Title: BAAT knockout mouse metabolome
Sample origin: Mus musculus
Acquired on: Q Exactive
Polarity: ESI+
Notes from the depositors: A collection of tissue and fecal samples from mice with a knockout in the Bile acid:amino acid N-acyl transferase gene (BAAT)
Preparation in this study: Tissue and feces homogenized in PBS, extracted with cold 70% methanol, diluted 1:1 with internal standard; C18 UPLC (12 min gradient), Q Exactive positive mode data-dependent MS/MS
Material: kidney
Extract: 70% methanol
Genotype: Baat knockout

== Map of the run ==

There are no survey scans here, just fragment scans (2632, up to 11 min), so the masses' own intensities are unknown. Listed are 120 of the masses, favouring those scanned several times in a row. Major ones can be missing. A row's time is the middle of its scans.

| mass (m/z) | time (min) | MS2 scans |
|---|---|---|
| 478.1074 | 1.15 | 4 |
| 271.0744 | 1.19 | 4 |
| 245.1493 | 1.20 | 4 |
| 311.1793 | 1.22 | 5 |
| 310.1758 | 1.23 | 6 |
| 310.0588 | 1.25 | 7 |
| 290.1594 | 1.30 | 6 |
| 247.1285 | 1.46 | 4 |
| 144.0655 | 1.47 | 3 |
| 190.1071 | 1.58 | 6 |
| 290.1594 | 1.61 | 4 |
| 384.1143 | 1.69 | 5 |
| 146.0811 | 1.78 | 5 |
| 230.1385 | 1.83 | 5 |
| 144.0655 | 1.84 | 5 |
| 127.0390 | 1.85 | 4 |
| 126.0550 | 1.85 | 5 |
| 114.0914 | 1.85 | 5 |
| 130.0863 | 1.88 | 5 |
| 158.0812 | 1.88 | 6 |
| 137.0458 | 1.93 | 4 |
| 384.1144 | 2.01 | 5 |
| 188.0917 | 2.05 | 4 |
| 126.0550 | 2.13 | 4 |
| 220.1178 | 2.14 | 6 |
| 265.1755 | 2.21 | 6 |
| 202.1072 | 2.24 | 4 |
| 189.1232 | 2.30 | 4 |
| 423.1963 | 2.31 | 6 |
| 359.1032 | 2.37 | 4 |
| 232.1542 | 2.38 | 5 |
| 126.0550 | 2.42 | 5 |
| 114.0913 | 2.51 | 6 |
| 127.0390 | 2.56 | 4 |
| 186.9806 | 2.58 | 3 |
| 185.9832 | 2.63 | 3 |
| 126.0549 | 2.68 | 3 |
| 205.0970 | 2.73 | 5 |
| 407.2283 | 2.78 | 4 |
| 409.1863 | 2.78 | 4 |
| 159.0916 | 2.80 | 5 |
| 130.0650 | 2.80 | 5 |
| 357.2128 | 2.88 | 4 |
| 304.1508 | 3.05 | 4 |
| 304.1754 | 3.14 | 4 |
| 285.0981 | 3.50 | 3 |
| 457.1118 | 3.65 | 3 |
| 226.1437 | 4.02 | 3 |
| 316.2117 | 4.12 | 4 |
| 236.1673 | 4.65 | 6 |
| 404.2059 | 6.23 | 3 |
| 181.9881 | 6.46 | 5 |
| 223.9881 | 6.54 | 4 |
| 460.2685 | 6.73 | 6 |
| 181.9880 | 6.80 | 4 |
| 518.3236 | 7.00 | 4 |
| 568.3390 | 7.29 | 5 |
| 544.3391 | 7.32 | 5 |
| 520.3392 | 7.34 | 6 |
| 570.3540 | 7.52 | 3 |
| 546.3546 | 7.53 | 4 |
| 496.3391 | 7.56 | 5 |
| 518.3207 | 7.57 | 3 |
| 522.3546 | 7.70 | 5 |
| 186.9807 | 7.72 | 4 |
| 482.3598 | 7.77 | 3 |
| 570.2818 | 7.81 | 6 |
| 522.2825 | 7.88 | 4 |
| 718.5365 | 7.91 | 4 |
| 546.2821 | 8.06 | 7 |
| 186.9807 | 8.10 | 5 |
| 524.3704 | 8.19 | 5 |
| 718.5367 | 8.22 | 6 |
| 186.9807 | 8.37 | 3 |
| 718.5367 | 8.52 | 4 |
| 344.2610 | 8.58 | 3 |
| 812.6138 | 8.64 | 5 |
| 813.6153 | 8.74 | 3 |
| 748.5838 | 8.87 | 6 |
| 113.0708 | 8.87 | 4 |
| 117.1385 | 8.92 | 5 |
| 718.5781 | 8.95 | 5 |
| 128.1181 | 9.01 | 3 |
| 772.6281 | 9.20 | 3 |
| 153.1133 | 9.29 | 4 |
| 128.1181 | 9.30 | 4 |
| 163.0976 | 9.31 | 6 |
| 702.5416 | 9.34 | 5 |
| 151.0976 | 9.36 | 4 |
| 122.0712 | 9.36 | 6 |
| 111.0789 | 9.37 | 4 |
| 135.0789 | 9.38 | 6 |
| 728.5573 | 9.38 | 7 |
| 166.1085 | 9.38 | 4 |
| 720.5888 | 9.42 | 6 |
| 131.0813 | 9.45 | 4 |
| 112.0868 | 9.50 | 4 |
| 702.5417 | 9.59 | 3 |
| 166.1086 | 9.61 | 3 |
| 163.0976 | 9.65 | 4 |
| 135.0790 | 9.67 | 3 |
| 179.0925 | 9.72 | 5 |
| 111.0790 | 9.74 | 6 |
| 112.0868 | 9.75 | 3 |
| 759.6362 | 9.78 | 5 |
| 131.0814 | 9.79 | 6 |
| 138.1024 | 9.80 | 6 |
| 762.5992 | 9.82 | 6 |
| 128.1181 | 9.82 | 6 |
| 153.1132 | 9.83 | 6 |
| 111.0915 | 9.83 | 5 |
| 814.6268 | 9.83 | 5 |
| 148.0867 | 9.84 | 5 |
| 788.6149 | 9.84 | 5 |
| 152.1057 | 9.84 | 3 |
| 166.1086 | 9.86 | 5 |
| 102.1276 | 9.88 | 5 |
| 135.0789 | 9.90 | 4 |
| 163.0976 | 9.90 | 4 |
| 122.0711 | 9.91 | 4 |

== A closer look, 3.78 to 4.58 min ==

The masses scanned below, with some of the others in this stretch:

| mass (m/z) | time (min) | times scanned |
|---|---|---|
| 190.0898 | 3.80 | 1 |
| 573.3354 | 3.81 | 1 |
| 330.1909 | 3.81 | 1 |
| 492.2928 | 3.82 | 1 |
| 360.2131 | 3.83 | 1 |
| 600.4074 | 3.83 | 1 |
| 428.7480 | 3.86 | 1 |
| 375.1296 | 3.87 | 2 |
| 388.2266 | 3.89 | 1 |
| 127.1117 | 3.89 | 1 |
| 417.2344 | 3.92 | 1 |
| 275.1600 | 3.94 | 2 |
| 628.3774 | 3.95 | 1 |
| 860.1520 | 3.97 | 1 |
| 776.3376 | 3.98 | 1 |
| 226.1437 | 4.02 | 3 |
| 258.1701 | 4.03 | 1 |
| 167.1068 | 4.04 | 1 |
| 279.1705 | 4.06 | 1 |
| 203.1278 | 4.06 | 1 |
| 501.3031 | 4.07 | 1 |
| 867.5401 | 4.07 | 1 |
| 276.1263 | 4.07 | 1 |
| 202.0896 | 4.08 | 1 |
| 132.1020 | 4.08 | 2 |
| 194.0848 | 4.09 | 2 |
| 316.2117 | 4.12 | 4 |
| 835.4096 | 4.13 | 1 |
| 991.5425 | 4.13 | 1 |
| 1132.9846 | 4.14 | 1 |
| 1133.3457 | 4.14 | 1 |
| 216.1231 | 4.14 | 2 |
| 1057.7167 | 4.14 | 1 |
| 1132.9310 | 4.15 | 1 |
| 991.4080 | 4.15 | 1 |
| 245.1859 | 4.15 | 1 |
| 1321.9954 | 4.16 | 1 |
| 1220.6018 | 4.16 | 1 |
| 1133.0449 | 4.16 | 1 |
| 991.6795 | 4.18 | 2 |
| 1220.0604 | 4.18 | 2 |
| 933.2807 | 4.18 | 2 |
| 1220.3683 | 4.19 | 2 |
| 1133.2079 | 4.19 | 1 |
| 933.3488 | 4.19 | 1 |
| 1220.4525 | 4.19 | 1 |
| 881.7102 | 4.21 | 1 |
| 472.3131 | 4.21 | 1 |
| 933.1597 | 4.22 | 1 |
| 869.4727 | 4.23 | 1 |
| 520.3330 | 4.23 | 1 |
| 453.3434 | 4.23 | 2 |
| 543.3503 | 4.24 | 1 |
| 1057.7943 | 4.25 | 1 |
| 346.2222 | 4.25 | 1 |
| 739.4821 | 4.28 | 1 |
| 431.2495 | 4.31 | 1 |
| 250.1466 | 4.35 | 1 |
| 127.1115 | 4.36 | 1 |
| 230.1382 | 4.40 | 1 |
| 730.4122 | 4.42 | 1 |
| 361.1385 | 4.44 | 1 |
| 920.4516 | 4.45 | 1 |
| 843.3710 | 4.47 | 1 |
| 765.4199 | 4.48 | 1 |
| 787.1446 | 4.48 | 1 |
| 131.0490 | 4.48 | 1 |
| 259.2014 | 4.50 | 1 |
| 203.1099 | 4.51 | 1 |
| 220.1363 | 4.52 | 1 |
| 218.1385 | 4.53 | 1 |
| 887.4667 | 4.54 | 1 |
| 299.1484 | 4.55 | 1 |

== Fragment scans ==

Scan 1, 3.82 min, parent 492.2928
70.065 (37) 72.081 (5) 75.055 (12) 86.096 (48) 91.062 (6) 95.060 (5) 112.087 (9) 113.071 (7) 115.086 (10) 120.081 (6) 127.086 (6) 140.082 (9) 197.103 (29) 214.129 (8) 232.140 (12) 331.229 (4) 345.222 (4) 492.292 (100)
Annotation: Likely formula C23H37N7O5 ([M+H]+, ion C23H38N7O5+). Likely class: Polypeptides.

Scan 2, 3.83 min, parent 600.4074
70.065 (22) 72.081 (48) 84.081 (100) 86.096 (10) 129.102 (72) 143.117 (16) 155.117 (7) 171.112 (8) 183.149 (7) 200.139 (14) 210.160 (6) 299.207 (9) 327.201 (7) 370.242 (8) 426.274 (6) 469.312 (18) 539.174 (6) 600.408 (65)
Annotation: Likely formula C28H53N7O7 ([M+H]+, ion C28H54N7O7+).

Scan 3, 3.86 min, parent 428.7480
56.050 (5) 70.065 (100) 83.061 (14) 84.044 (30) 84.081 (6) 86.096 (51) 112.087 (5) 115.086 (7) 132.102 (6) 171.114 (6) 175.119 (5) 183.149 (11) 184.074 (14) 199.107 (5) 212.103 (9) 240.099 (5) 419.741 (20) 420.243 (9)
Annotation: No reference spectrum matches. No formula scored well. Fragments with one fitting formula: 115.086 C5H11N2O+, 86.096 C5H12N+, 84.044 C4H6NO+, 83.061 C4H7N2+, 70.065 C4H8N+.

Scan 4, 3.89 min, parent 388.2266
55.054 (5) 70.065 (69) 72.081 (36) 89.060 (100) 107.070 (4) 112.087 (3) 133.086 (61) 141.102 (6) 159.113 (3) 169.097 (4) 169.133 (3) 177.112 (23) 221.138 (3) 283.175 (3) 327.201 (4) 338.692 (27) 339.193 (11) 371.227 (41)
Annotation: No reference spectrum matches. No formula scored well. Fragments with one fitting formula: 141.102 C7H13N2O+, 133.086 C6H13O3+, 89.060 C4H9O2+, 72.081 C4H10N+, 70.065 C4H8N+.

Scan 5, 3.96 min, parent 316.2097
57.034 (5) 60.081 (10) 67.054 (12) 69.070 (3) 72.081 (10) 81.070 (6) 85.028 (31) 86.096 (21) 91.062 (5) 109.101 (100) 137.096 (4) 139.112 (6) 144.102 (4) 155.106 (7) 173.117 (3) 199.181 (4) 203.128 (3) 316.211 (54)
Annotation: A weak lead: CAR 9:1;O, C16H29NO5, [M+H]+.

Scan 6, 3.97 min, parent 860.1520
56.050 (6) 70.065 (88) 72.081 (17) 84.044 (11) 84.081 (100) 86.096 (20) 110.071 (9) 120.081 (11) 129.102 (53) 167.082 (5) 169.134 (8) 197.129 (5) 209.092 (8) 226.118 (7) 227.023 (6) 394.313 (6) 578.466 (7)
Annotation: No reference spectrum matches. No formula scored well. Fragments with one fitting formula: 129.102 C6H13N2O+, 86.096 C5H12N+, 84.081 C5H10N+, 72.081 C4H10N+, 70.065 C4H8N+.

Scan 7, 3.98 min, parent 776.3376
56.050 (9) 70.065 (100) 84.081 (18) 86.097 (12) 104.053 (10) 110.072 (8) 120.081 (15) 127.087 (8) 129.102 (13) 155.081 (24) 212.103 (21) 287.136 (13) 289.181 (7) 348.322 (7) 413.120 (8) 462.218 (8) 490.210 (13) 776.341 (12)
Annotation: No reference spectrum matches. No formula scored well. Fragments with one fitting formula: 155.081 C7H11N2O2+, 129.102 C6H13N2O+, 120.081 C8H10N+, 84.081 C5H10N+, 70.065 C4H8N+.

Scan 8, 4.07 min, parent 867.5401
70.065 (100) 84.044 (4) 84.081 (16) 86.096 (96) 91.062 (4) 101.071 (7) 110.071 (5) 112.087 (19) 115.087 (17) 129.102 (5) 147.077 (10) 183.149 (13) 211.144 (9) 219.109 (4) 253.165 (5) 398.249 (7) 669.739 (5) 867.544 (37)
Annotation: Best ion formula, uncertain: C39H71N12O10+. Likely class: Polypeptides.

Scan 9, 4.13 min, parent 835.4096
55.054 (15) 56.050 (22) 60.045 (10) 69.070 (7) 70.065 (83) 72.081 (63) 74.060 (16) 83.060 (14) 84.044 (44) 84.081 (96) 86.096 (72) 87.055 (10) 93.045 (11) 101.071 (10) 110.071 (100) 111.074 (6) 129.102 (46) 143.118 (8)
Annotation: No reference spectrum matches. No formula scored well. Fragments with one fitting formula: 110.071 C5H8N3+, 86.096 C5H12N+, 84.081 C5H10N+, 72.081 C4H10N+, 70.065 C4H8N+.

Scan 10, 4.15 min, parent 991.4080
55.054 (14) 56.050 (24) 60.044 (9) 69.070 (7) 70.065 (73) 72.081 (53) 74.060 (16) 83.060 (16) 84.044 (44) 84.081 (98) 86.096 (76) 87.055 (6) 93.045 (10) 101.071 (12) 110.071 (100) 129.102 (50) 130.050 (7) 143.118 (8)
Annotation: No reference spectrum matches. No formula scored well. Fragments with one fitting formula: 110.071 C5H8N3+, 86.096 C5H12N+, 84.081 C5H10N+, 72.081 C4H10N+, 70.065 C4H8N+.

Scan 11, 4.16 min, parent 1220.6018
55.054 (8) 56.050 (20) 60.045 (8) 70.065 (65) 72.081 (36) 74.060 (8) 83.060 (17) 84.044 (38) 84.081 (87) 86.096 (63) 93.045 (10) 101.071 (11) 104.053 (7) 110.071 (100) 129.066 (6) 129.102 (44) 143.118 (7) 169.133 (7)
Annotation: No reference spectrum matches. No formula scored well. Fragments with one fitting formula: 129.102 C6H13N2O+, 110.071 C5H8N3+, 86.096 C5H12N+, 84.081 C5H10N+, 70.065 C4H8N+.

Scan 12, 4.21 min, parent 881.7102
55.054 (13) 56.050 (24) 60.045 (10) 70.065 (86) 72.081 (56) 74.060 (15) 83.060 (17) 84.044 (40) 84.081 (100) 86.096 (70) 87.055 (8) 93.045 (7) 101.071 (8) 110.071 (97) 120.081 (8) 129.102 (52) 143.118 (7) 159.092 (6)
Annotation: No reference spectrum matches. No formula scored well. Fragments with one fitting formula: 110.071 C5H8N3+, 86.096 C5H12N+, 84.081 C5H10N+, 72.081 C4H10N+, 70.065 C4H8N+.

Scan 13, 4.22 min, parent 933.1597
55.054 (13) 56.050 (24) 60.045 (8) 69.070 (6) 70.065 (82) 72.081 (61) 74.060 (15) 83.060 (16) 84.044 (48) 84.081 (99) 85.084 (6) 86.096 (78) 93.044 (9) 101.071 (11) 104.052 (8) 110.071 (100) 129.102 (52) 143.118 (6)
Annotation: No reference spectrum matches. No formula scored well. Fragments with one fitting formula: 110.071 C5H8N3+, 86.096 C5H12N+, 84.081 C5H10N+, 72.081 C4H10N+, 70.065 C4H8N+.

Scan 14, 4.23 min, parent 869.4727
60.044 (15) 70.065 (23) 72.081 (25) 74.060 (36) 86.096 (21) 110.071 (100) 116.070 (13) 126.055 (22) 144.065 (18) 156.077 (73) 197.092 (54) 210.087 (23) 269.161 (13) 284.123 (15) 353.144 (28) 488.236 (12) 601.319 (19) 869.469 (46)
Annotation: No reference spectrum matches. No formula scored well. Fragments with one fitting formula: 156.077 C6H10N3O2+, 110.071 C5H8N3+, 74.060 C3H8NO+, 72.081 C4H10N+, 70.065 C4H8N+.

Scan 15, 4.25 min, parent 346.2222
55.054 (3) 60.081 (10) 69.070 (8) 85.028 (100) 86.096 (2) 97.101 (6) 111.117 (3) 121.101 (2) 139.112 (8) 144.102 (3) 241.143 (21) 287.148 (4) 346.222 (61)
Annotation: CAR 10:1;O2, C17H31NO6, [M+H]+; acylcarnitine by its class-specific fragments. Only the carbons, unsaturation and extra oxygens of the chain are known.

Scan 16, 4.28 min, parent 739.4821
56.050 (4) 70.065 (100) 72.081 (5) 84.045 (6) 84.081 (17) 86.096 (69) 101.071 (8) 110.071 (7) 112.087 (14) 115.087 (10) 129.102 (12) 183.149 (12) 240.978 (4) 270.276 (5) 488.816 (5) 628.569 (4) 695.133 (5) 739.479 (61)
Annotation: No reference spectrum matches. No formula scored well. Fragments with one fitting formula: 129.102 C6H13N2O+, 112.087 C5H10N3+, 86.096 C5H12N+, 84.081 C5H10N+, 70.065 C4H8N+.

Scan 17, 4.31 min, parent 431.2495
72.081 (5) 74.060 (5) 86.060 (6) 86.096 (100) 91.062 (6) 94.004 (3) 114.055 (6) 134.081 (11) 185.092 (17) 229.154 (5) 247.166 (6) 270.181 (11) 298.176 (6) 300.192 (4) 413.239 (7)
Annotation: Likely formula C19H34N4O7 ([M+H]+, ion C19H35N4O7+). Likely class: Carboxylic acids and derivatives.

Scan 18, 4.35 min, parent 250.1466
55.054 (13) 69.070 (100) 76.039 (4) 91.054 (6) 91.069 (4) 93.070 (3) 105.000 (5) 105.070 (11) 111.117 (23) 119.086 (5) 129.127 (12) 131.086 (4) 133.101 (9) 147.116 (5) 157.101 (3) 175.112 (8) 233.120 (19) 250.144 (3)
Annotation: The ion is C11H24NO3S+. Likely class: Carboxylic acids and derivatives.

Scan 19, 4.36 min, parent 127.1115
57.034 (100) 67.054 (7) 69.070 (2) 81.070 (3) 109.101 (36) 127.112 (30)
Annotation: Likely formula C8H14O ([M+H]+, ion C8H15O+). Likely class: Organooxygen compounds.
Structure candidates for C8H14O [M+H]+, most likely first: octenal, CCCCCC=CC=O (48%) | oct-6-en-3-one, CC=CCCC(=O)CC (7%) | 5-methylhept-2-enal, CCC(C)CC=CC=O (3%) | none of these (42%)

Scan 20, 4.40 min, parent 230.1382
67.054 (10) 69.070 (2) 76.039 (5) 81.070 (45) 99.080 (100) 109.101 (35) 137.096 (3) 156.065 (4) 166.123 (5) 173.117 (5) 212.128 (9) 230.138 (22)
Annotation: The ion is C11H20NO4+. Likely class: Carboxylic acids and derivatives.

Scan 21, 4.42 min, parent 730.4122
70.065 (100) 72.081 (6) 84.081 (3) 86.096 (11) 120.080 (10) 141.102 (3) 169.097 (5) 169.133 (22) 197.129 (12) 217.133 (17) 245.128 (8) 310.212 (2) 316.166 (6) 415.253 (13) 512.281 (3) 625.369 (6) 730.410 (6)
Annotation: Likely formula C36H55N7O9 ([M+H]+, ion C36H56N7O9+). Likely class: Polypeptides.

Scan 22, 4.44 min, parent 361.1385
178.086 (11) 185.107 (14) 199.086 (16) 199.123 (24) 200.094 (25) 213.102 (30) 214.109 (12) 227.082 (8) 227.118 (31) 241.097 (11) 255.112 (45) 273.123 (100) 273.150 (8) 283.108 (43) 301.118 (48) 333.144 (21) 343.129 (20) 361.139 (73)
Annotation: Likely formula C18H20N2O6 ([M+H]+, ion C18H21N2O6+).
Structure candidates for C18H20N2O6 [M+H]+, most likely first: CC1=C(CCC(=O)O)C(=Cc2[nH]c(C=O)c(C)c2CCC(=O)O)NC1=O (in silico) (9%) | Cc1c(-c2[nH]c(C=O)c(CCC(=O)O)c2C)[nH]c(C=O)c1CCC(=O)O (in silico) (3%) | Cc1c(C=O)[nH]c(-c2[nH]c(C=O)c(C)c2CCC(=O)O)c1CCC(=O)O (in silico) (3%) | none of these (85%)

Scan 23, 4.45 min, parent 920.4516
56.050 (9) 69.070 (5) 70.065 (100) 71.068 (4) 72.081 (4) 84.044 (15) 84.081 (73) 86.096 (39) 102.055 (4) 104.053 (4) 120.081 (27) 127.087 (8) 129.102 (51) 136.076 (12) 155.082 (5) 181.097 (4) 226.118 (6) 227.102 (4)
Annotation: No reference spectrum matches. No formula scored well. Fragments with one fitting formula: 129.102 C6H13N2O+, 120.081 C8H10N+, 86.096 C5H12N+, 84.081 C5H10N+, 70.065 C4H8N+.

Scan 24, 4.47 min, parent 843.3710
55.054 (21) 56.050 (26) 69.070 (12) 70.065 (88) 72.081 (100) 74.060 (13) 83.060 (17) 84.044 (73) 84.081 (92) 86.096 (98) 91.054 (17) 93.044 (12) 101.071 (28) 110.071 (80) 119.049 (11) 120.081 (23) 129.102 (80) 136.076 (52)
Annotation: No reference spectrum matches. No formula scored well. Fragments with one fitting formula: 110.071 C5H8N3+, 86.096 C5H12N+, 84.081 C5H10N+, 72.081 C4H10N+, 70.065 C4H8N+.

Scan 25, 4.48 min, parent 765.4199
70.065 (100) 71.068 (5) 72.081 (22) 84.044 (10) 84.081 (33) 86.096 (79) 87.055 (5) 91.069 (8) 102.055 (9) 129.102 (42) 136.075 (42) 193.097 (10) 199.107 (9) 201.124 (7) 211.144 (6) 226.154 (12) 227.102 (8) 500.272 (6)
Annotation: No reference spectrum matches. No formula scored well. Fragments with one fitting formula: 136.075 C8H10NO+, 129.102 C6H13N2O+, 86.096 C5H12N+, 84.081 C5H10N+, 70.065 C4H8N+.

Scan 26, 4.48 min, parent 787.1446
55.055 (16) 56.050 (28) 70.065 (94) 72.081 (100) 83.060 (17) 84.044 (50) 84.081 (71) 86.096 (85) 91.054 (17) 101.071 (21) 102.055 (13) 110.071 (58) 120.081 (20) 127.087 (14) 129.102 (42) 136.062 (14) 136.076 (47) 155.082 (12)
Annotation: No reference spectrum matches. No formula scored well. Fragments with one fitting formula: 110.071 C5H8N3+, 86.096 C5H12N+, 84.081 C5H10N+, 72.081 C4H10N+, 70.065 C4H8N+.

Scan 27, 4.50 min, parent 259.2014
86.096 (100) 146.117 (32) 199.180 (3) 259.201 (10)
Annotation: [M+H]+ of C13H26N2O3; a weak lead is Leu-leu-ome, COC(=O)C(CC(C)C)NC(=O)C(N)CC(C)C or something close to it. Likely class: Carboxylic acids and derivatives.

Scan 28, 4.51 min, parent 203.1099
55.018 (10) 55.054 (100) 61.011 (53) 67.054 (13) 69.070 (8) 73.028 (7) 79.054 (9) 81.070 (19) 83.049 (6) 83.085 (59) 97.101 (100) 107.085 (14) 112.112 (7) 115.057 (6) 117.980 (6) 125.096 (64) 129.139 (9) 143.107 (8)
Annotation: The ion is C10H19O2S+.

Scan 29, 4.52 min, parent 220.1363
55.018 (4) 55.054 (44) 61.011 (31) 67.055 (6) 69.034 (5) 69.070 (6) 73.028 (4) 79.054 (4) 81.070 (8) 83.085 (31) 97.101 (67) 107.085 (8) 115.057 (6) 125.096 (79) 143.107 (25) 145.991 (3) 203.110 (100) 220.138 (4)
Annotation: The ion is C10H22NO2S+. Likely class: Lactones.

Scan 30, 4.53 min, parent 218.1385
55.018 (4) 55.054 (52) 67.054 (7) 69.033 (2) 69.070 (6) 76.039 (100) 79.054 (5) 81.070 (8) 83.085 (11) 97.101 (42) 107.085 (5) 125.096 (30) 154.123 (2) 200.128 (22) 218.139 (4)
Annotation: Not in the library, but it fragments like 3-hydroxynonanoyl glycine (CCCCCCC(O)CC(=O)NCC(=O)O) offset by -14.0157 = -CH2. Formula C10H19NO4, [M+H]+. Suggests one CH2 fewer (demethylated form or lower homolog).

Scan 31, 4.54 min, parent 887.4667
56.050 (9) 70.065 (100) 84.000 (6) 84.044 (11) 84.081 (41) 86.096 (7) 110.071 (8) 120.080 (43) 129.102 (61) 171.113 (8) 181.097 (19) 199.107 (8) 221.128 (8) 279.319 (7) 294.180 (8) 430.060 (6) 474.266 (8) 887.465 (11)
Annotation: Best ion formula, uncertain: C44H64N8NaO10+. This ion alone may not settle the call.

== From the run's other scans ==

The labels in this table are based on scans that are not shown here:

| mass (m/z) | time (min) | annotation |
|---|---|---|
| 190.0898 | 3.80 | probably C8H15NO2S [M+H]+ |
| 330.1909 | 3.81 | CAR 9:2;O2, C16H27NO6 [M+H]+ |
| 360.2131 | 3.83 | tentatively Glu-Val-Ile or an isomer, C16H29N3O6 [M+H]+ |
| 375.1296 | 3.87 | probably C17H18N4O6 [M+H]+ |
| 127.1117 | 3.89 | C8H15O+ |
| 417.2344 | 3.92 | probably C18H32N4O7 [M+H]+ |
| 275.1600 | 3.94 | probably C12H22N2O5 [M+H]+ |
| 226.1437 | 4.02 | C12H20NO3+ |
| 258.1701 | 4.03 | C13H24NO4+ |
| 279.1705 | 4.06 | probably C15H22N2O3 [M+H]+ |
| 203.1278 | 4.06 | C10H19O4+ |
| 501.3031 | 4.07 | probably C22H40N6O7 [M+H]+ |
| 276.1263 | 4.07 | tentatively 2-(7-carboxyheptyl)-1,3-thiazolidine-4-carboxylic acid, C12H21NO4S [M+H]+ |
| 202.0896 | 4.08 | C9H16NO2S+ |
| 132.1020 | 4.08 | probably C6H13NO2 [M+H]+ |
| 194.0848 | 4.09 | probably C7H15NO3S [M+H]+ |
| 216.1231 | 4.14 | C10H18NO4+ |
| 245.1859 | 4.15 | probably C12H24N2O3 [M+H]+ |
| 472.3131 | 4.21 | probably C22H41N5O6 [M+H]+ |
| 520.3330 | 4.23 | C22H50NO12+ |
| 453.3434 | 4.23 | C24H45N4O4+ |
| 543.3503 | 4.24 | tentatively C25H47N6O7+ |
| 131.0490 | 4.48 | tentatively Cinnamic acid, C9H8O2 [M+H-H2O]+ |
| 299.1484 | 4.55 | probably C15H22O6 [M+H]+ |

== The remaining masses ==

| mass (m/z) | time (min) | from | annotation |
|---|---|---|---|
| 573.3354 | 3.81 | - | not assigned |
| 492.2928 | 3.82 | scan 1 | probably C23H37N7O5 [M+H]+ |
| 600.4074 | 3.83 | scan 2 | probably C28H53N7O7 [M+H]+ |
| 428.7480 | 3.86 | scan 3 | not assigned |
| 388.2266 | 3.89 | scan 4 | not assigned |
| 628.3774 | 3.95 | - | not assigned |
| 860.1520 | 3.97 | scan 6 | not assigned |
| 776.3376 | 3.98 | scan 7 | not assigned |
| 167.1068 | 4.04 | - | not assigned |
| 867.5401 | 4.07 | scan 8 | tentatively C39H71N12O10+ |
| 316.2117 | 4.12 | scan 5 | tentatively CAR 9:1;O, C16H29NO5 [M+H]+ |
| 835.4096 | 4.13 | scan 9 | not assigned |
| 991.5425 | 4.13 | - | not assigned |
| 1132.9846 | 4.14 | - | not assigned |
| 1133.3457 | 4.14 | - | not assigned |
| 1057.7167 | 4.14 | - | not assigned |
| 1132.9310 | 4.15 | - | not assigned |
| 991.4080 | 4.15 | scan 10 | not assigned |
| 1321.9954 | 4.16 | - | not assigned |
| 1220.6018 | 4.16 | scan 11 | not assigned |
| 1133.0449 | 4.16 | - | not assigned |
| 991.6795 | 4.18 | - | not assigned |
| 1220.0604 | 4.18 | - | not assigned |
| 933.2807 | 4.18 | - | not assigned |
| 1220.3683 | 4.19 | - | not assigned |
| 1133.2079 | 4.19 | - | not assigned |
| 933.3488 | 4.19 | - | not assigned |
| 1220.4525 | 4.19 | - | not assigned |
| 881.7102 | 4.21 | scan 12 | not assigned |
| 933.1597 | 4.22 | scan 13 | not assigned |
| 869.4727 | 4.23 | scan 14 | not assigned |
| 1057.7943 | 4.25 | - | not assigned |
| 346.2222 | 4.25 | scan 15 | CAR 10:1;O2, C17H31NO6 [M+H]+ |
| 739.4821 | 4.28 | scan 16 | not assigned |
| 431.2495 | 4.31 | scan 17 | probably C19H34N4O7 [M+H]+ |
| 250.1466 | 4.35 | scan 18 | C11H24NO3S+ |
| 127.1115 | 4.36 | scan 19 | probably C8H14O [M+H]+ |
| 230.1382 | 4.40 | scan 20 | C11H20NO4+ |
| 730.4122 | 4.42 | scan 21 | probably C36H55N7O9 [M+H]+ |
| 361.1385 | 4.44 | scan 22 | probably C18H20N2O6 [M+H]+ |
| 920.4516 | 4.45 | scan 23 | not assigned |
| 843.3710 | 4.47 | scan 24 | not assigned |
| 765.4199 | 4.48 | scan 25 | not assigned |
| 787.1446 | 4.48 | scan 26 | not assigned |
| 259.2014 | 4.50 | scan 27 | tentatively Leu-leu-ome or an isomer, C13H26N2O3 [M+H]+ |
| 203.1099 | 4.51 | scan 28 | C10H19O2S+ |
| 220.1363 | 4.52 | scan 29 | C10H22NO2S+ |
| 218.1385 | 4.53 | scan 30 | probably C10H19NO4 [M+H]+ |
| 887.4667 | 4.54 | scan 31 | tentatively C44H64N8NaO10+ |